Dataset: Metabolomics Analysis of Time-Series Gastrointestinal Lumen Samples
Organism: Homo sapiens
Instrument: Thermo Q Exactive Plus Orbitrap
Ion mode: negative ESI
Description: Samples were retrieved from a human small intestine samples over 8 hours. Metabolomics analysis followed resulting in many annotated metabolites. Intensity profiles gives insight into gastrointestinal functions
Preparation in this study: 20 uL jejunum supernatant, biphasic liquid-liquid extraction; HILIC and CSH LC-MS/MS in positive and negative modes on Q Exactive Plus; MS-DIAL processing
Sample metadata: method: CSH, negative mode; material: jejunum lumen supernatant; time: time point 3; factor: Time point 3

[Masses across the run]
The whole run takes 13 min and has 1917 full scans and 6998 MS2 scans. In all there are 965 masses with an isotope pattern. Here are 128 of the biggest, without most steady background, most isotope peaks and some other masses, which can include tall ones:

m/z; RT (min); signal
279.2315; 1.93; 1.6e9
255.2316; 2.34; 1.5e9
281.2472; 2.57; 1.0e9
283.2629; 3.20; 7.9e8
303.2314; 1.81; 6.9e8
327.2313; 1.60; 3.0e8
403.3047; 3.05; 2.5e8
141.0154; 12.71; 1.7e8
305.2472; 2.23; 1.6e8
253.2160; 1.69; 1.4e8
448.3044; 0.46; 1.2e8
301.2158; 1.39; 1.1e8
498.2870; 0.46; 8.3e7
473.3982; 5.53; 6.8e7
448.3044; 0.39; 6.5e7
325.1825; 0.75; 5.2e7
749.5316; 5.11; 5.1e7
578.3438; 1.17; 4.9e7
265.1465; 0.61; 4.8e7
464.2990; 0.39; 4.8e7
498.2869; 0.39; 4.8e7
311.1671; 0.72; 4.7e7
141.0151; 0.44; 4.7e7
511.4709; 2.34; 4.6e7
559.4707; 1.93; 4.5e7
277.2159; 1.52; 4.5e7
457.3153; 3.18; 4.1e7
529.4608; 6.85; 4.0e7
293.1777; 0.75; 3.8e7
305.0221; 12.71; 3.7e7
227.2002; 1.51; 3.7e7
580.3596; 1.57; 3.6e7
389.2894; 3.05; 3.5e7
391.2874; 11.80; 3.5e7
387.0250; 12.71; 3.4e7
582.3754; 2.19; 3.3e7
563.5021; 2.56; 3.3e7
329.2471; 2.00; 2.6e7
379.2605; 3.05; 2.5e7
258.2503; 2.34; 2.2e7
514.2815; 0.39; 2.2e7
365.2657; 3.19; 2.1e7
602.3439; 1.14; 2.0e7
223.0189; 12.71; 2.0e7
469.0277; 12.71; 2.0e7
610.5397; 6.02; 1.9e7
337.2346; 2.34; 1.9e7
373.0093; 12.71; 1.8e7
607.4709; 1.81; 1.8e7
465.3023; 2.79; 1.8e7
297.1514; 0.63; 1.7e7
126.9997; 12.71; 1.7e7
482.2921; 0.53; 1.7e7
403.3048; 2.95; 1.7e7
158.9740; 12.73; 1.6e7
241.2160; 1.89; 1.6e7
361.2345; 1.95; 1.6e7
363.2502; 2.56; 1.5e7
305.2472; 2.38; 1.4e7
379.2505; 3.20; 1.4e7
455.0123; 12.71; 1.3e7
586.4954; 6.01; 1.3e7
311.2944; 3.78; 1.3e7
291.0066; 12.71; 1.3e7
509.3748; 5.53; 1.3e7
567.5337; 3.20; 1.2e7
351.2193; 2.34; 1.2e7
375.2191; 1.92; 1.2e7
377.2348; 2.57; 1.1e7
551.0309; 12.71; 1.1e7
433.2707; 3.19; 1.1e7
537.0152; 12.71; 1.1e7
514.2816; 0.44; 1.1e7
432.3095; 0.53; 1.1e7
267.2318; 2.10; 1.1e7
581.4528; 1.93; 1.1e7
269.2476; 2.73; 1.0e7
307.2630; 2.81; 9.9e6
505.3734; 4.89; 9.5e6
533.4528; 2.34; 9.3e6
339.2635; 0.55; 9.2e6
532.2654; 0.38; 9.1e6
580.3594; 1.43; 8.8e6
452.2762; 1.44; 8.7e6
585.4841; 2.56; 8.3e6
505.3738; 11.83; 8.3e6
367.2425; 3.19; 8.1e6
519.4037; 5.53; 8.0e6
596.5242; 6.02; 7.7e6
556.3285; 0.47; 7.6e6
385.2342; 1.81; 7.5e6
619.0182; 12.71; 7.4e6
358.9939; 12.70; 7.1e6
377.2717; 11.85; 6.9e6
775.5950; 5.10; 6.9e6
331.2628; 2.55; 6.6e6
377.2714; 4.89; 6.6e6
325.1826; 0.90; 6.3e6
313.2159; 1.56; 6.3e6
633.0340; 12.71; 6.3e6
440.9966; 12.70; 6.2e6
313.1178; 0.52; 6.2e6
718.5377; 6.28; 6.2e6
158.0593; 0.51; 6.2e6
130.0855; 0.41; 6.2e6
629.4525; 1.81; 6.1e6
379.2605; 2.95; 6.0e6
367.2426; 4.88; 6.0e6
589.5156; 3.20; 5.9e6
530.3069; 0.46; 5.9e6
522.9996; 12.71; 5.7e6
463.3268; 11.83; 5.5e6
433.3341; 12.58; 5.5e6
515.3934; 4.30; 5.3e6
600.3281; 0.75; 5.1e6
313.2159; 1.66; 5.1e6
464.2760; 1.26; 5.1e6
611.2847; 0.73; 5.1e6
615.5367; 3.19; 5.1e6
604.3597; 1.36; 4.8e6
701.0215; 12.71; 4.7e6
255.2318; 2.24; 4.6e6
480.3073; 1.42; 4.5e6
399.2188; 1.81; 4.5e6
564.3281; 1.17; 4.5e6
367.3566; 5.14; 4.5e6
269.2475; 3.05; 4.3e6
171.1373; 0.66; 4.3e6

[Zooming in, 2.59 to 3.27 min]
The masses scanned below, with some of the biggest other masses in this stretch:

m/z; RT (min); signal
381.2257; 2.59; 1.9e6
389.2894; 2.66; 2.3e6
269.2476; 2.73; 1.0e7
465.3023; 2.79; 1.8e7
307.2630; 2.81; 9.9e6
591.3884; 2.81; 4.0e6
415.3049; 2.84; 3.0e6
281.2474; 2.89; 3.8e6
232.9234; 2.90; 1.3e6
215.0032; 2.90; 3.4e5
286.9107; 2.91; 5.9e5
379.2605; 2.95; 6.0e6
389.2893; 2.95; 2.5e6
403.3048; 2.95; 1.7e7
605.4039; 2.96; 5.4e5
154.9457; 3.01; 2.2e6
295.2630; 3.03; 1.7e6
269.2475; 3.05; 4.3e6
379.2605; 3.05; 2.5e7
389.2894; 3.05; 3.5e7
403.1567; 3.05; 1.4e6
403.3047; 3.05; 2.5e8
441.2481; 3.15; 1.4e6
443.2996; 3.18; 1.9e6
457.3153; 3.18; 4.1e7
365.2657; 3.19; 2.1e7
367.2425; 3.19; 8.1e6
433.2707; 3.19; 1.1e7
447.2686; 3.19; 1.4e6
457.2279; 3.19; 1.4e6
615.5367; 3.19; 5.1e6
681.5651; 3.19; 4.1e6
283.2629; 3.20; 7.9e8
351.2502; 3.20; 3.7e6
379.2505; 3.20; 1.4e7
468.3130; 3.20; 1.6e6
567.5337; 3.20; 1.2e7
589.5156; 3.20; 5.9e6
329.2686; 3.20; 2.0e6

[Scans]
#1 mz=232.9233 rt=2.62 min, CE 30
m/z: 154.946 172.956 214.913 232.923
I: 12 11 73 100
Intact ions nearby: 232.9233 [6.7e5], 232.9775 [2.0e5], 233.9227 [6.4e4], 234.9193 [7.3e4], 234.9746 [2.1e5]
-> Reads as inorganic or metal-containing ion. Confidence 0.80.

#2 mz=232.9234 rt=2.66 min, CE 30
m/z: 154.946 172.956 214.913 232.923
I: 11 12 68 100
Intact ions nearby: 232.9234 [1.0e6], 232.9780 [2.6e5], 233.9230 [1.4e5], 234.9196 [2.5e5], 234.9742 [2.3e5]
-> Reads as inorganic or metal-containing ion. Confidence 0.80.

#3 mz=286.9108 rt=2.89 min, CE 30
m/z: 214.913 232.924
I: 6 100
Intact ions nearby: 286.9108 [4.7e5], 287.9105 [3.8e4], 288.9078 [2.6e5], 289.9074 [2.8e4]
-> Reads as metal adduct ion. Confidence 0.62.

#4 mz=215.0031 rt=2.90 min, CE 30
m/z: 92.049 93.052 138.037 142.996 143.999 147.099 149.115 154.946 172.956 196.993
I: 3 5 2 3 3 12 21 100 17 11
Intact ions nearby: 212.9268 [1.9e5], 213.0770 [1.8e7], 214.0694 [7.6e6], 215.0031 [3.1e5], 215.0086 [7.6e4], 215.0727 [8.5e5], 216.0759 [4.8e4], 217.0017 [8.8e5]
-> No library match. Ranked ion formulas (unconfirmed): C10H9Cl2O- 0.41. The spectrum may be mixed.

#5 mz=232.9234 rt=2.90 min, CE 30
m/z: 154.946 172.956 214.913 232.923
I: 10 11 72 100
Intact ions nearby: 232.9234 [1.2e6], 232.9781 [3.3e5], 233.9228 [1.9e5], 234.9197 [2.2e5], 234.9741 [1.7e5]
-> Reads as inorganic or metal-containing ion. Confidence 0.80.

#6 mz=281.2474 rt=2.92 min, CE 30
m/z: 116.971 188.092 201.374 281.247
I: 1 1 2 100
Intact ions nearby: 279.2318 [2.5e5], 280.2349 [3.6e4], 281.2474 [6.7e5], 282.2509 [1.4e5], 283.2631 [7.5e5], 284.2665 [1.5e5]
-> Tentative composition C18H33O2-. A better scan would help confirm this.

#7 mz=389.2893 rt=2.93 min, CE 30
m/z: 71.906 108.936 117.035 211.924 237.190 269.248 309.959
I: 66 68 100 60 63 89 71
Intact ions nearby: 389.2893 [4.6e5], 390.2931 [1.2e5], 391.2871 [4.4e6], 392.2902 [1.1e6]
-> Tentative composition C21H41O6-. Some main peaks are unassigned, so the spectrum may be mixed.

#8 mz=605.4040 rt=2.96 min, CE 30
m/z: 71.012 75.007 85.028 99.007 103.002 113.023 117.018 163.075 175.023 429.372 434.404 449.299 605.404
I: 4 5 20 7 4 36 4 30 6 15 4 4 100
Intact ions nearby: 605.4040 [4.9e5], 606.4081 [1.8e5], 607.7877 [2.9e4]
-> The ion is C35H57O8-. A better scan would help confirm this.

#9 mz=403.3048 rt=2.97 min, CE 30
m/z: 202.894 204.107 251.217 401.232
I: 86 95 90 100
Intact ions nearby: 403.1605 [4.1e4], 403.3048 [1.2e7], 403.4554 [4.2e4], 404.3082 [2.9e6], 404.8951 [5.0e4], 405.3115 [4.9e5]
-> Comes out with scan 7, and the two masses fit one molecule, C20H40O4, as [M+HCOO]- there and [M+CH3COO]- here. So this ion is probably C22H43O6-.

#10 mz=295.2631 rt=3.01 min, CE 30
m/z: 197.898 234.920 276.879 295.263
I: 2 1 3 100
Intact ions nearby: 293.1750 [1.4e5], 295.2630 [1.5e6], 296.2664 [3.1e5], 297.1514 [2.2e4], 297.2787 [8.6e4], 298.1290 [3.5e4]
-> The ion is C19H35O2-.

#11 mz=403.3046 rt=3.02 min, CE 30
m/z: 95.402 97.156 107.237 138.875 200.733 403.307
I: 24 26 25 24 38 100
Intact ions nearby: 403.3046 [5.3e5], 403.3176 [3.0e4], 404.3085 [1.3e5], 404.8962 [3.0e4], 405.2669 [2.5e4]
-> Tentative composition C22H43O6-. A better scan would help confirm this. Some main peaks are unassigned, so the spectrum may be mixed.

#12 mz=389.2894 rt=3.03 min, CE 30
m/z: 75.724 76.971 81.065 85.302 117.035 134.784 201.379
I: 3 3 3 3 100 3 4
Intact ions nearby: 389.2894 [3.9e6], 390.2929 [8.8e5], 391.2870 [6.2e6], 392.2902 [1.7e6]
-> Elutes with scan 11, and together they fit one molecule, C20H40O4, as [M+CH3COO]- there and [M+HCOO]- here. The ion is then C21H41O6-.
Peaks:
- 117.035 C8H5O-

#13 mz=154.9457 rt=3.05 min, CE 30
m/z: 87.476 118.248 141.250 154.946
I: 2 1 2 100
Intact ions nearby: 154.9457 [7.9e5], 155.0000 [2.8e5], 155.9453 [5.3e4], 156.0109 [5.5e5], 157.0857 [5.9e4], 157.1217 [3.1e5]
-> Tentative composition C7HCl2-. Possibly formed in the source.

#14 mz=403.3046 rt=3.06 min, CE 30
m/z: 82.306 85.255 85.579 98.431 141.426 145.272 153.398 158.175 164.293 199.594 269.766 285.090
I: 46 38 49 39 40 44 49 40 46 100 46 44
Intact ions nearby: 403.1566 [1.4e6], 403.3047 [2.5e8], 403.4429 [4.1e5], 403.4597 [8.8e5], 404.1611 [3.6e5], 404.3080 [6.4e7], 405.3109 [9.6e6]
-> Tentative composition C22H43O6-. Some main peaks are unassigned, so the spectrum may be mixed.

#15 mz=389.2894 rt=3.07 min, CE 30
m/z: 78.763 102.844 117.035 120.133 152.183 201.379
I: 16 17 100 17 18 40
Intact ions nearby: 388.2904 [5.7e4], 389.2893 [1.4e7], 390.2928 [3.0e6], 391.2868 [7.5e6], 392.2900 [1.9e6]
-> Comes out with scan 11, and the two masses fit one molecule, C20H40O4, as [M+CH3COO]- there and [M+HCOO]- here. So this ion is probably C21H41O6-.

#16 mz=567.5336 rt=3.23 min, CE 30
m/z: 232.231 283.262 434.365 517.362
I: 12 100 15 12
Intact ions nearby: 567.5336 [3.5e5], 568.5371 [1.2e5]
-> The ion is C36H71O4-. Confidence 0.97.
Peaks:
- 283.262 C18H35O2-

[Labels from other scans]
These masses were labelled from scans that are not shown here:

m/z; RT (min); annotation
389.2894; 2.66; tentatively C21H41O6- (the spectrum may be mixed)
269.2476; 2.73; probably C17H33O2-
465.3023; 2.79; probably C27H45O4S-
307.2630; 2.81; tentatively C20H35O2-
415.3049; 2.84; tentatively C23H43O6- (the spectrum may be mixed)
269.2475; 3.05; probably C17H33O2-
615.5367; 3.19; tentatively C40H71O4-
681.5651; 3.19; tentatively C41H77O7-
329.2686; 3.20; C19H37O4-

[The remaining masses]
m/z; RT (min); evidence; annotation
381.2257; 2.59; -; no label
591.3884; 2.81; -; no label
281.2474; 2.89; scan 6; tentatively C18H33O2-
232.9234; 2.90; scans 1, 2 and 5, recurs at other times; probably an inorganic or metal-containing ion (perhaps background, or a peak's tail)
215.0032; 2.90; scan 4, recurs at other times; no label (perhaps background, or a peak's tail)
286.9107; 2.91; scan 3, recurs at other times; probably a metal adduct ion (perhaps background, or a peak's tail)
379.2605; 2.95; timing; probably [M+Cl]- of the molecule that gives 403.3048 (tentatively C20H40O4)
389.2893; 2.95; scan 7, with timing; probably [M+HCOO]- of the molecule that gives 403.3048 (tentatively C20H40O4)
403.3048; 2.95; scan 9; tentatively C22H43O6- (the spectrum may be mixed), which with 389.2893 and 379.2605 fits [M+CH3COO]- of C20H40O4
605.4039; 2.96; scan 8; probably C35H57O8-
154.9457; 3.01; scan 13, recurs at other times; tentatively C7HCl2- (perhaps background, or a peak's tail)
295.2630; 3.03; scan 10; probably C19H35O2-
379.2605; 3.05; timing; probably [M+Cl]- of the molecule that gives 403.3047 (tentatively C20H40O4)
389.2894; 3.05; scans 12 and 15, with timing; probably [M+HCOO]- of the molecule that gives 403.3047 (tentatively C20H40O4)
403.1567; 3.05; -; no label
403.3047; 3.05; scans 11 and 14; tentatively C22H43O6- (the spectrum may be mixed), which with 389.2894 and 379.2605 fits [M+CH3COO]- of C20H40O4
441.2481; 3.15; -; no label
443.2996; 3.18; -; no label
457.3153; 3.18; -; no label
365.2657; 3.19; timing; probably [M-H+CH3COONa]- of the molecule that gives 329.2686 (C18H36O2)
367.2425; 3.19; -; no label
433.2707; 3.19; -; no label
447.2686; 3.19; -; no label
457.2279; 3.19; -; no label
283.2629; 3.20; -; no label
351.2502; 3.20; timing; probably [M-H+HCOONa]- of the molecule that gives 329.2686 (C18H36O2)
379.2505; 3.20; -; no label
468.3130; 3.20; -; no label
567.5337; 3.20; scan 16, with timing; probably [2M-H]- of the molecule that gives 329.2686 (C18H36O2)
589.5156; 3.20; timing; probably [2M+Na-2H]- of the molecule that gives 329.2686 (C18H36O2)

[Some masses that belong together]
- At 2.95 min, 3 masses probably come from one molecule, C20H40O4: 403.3048 [M+CH3COO]-, 389.2893 [M+HCOO]- and 379.2605 [M+Cl]-.
- At 3.05 min, 3 masses probably come from one molecule, C20H40O4: 403.3047 [M+CH3COO]-, 389.2894 [M+HCOO]- and 379.2605 [M+Cl]-.
- At 3.20 min, 5 masses probably come from one molecule, C18H36O2: 329.2686 [M+HCOO]-, 351.2502 [M-H+HCOONa]-, 365.2657 [M-H+CH3COONa]-, 567.5337 [2M-H]- and 589.5156 [2M+Na-2H]-.